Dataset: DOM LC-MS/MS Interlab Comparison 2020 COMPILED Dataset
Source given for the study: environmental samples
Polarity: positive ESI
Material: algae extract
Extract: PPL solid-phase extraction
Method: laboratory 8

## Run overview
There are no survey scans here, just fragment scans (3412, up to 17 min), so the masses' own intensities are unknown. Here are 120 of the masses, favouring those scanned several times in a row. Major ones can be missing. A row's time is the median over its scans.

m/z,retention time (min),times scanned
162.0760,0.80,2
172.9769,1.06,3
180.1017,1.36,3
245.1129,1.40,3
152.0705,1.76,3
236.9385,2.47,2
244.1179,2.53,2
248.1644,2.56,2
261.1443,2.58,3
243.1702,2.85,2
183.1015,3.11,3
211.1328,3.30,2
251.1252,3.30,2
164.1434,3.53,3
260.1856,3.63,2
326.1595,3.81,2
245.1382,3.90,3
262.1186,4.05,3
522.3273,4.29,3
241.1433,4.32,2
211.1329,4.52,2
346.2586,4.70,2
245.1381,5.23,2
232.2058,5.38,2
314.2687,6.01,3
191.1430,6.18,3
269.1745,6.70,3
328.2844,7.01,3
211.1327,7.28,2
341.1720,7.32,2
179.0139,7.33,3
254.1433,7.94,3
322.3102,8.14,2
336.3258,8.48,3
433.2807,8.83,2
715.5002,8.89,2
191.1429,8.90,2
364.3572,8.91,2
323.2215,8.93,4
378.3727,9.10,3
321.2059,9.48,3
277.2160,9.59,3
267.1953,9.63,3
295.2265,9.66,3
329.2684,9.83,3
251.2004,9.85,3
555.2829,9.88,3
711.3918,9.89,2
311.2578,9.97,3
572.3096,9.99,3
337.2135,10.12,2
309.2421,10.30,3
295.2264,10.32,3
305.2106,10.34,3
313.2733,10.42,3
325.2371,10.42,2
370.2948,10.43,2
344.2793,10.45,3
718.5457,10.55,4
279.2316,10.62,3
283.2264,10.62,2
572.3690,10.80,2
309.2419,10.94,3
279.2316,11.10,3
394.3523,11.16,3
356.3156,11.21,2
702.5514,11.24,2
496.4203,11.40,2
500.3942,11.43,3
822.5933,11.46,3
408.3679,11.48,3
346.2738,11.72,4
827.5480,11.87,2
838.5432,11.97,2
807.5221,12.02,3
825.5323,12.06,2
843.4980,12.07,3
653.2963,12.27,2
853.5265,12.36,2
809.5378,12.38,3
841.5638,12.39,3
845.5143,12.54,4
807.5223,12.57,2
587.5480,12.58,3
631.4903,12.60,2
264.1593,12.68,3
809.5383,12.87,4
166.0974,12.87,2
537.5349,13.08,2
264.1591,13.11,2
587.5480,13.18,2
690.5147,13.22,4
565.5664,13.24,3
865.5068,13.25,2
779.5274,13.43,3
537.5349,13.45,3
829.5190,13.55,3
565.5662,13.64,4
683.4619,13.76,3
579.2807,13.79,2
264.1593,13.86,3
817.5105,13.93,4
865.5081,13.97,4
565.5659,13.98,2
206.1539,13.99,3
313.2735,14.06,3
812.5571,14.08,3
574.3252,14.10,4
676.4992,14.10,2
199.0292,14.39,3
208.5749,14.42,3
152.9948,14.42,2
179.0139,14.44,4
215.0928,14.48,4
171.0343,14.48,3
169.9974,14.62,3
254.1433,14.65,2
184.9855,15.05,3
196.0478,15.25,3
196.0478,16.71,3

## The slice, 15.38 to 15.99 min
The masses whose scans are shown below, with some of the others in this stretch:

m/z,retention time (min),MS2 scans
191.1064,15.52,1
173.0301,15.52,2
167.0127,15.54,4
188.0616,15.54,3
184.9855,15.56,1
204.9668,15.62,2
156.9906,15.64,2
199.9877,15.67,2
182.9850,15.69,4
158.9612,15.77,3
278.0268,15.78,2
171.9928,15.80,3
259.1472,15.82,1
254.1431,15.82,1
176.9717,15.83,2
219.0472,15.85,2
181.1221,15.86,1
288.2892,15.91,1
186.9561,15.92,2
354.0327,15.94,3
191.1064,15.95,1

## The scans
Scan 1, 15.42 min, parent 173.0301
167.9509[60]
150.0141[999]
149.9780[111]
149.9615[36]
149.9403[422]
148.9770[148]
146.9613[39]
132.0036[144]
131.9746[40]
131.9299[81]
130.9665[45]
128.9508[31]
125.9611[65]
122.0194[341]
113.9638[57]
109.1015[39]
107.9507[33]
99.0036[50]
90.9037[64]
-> Likely inorganic or metal-containing ion. A better scan would help confirm this.

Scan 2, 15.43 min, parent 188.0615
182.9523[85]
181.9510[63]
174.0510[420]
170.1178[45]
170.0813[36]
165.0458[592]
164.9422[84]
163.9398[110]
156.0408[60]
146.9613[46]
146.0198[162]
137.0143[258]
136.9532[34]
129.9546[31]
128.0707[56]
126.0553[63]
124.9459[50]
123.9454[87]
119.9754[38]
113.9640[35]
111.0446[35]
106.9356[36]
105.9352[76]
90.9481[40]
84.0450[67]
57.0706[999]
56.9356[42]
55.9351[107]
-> Low-mass fragments fit 128.0707 C6H10NO2+, 126.0553 C6H8NO2+. No confident formula. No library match.

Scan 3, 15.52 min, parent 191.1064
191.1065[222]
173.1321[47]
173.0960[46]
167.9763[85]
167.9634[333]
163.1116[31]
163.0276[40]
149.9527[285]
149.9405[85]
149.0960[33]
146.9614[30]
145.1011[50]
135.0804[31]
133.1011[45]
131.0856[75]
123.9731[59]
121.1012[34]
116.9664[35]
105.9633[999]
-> Ion formula probably C12H15O2+. Much of the strong signal is not assigned to this ion.

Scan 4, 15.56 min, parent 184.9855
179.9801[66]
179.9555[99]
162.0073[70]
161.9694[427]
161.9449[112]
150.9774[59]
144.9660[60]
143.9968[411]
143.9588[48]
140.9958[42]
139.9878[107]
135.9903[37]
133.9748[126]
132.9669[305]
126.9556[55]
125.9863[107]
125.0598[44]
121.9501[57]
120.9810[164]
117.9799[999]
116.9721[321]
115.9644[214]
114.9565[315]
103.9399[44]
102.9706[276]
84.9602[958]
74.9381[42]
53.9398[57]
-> Likely inorganic or metal-containing ion.

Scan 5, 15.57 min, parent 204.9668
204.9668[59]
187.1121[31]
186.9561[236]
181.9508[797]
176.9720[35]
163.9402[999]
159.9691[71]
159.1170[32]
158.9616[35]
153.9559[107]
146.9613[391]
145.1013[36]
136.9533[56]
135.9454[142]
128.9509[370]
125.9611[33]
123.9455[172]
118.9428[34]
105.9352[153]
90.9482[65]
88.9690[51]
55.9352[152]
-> Likely inorganic or metal-containing ion.

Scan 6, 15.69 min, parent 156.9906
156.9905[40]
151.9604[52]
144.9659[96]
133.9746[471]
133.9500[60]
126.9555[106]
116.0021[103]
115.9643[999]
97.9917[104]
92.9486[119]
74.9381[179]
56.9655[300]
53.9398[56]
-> Likely inorganic or metal-containing ion.

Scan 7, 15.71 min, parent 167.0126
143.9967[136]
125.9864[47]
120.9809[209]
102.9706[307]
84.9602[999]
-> Likely inorganic or metal-containing ion.

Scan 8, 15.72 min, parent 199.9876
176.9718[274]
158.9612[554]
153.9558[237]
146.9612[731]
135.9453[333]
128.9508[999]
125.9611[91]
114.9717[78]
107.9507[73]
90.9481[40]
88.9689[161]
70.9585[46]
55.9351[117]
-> Likely inorganic or metal-containing ion.

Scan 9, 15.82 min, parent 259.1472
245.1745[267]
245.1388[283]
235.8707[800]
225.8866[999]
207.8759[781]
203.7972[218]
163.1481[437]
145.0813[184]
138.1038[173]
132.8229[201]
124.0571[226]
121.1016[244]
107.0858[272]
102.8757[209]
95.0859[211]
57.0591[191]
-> Low-mass fragments fit 163.1481 C12H19+, 121.1016 C9H13+, 107.0858 C8H11+, 95.0859 C7H11+. No confident formula. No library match.

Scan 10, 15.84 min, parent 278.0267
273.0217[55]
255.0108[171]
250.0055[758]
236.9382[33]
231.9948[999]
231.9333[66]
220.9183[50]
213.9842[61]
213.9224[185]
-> Likely metal adduct ion.

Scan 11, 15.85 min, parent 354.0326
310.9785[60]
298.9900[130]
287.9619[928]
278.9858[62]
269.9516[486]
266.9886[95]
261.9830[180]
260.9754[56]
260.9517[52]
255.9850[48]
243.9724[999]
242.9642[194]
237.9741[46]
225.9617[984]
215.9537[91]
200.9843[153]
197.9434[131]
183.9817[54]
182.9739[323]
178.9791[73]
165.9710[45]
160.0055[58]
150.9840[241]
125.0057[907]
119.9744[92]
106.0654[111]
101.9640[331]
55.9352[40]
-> Likely inorganic or metal-containing ion.

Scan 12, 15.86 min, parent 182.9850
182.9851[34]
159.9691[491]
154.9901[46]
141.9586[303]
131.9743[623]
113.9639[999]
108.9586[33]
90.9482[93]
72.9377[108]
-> Likely inorganic or metal-containing ion.

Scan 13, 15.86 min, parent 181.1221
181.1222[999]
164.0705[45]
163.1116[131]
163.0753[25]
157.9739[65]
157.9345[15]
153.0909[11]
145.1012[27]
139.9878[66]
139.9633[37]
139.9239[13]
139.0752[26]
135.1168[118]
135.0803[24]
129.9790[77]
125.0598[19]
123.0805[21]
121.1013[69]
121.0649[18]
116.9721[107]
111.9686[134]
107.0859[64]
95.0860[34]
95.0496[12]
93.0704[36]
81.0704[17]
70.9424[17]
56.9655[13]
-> Composition C11H17O2+; not identified further.
Candidates for C11H16O2 [M+H]+, with the chance of each: 34% Dihydroactinidiolide, CC1(C)CCCC2(C)OC(=O)C=C12 | 66% none of these
Fragment ions: m/z 81.0704 C6H9+ | m/z 93.0704 C7H9+ | m/z 95.0496 C6H7O+ | m/z 95.0860 C7H11+ | m/z 107.0859 C8H11+ | m/z 121.0649 C8H9O+ | m/z 121.1013 C9H13+ | m/z 123.0805 C8H11O+ | m/z 125.0598 C7H9O2+ | m/z 135.0803 C9H11O+ | m/z 135.1168 C10H15+ | m/z 139.0752 C8H11O2+ | m/z 145.1012 C11H13+ | m/z 153.0909 C9H13O2+ | m/z 163.1116 C11H15O+ | m/z 181.1222 C11H17O2+ precursor

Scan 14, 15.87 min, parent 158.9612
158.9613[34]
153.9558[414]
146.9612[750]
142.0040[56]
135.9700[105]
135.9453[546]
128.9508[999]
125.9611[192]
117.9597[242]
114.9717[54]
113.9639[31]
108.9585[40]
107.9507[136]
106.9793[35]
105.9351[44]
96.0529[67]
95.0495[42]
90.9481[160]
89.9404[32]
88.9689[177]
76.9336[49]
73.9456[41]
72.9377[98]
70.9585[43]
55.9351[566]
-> Likely inorganic or metal-containing ion.

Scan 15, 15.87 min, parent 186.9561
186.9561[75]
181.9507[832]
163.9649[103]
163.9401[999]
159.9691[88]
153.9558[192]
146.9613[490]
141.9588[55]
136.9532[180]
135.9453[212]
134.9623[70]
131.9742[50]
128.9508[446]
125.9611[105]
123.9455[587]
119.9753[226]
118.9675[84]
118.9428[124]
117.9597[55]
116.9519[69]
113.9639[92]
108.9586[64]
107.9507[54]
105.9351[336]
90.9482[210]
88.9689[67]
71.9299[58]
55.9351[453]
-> Likely inorganic or metal-containing ion.

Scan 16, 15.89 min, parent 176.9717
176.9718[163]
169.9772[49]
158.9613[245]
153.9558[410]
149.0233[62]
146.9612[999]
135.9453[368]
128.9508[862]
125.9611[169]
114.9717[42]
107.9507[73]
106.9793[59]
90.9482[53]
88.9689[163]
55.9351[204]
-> Likely inorganic or metal-containing ion.

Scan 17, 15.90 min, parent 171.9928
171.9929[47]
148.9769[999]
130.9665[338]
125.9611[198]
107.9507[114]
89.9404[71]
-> Likely inorganic or metal-containing ion.

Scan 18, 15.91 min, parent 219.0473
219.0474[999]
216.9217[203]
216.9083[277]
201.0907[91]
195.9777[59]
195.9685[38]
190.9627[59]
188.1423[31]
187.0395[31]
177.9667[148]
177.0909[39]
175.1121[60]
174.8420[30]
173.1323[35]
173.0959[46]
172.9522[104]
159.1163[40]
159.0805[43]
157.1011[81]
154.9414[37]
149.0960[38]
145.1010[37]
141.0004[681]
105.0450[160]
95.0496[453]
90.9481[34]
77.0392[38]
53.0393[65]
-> Tentatively Diphenylsulfone, O=S(=O)(c1ccccc1)c1ccccc1 (C12H10O2S, [M+H]+).
Candidates for C12H10O2S [M+H]+, with the chance of each: 65% Diphenylsulfone, O=S(=O)(c1ccccc1)c1ccccc1 | 35% none of these
Fragment ions: m/z 53.0393 C4H5+ | m/z 77.0392 C6H5+ | m/z 95.0496 C6H7O+ | m/z 141.0004 C6H5O2S+ | m/z 159.0805 C11H11O+ | m/z 219.0474 C12H11O2S+ precursor

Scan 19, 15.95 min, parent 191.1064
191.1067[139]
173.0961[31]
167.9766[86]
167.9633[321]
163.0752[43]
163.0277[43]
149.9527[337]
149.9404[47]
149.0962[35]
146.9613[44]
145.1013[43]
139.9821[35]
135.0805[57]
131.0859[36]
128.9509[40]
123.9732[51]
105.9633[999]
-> Ion formula probably C12H15O2+. Much of the strong signal is not assigned to this ion.

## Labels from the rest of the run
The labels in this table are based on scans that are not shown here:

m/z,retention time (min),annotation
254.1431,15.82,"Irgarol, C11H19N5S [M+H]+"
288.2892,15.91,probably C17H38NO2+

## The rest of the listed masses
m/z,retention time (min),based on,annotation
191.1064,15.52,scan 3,tentatively C12H15O2+ (the spectrum may be mixed)
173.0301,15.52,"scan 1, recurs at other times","probably an inorganic or metal-containing ion (perhaps background, or a peak's tail)"
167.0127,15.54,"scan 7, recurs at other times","probably an inorganic or metal-containing ion (perhaps background, or a peak's tail)"
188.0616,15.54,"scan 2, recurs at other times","unlabelled (perhaps background, or a peak's tail)"
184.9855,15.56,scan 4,probably an inorganic or metal-containing ion
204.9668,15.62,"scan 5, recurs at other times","probably an inorganic or metal-containing ion (perhaps background, or a peak's tail)"
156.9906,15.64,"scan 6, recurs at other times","probably an inorganic or metal-containing ion (perhaps background, or a peak's tail)"
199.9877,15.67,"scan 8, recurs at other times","probably an inorganic or metal-containing ion (perhaps background, or a peak's tail)"
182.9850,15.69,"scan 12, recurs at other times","probably an inorganic or metal-containing ion (perhaps background, or a peak's tail)"
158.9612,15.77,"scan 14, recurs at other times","probably an inorganic or metal-containing ion (perhaps background, or a peak's tail)"
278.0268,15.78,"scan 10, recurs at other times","probably a metal adduct ion (perhaps background, or a peak's tail)"
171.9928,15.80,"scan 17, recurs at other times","probably an inorganic or metal-containing ion (perhaps background, or a peak's tail)"
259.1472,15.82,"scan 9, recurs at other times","unlabelled (perhaps background, or a peak's tail)"
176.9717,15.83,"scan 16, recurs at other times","probably an inorganic or metal-containing ion (perhaps background, or a peak's tail)"
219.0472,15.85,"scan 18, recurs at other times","tentatively Diphenylsulfone, C12H10O2S [M+H]+, usually a lab contaminant (perhaps background, or a peak's tail)"
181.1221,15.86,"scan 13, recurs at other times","C11H17O2+ (perhaps background, or a peak's tail)"
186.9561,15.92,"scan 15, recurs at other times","probably an inorganic or metal-containing ion (perhaps background, or a peak's tail)"
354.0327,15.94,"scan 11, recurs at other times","probably an inorganic or metal-containing ion (perhaps background, or a peak's tail)"
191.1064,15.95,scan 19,tentatively C12H15O2+ (the spectrum may be mixed)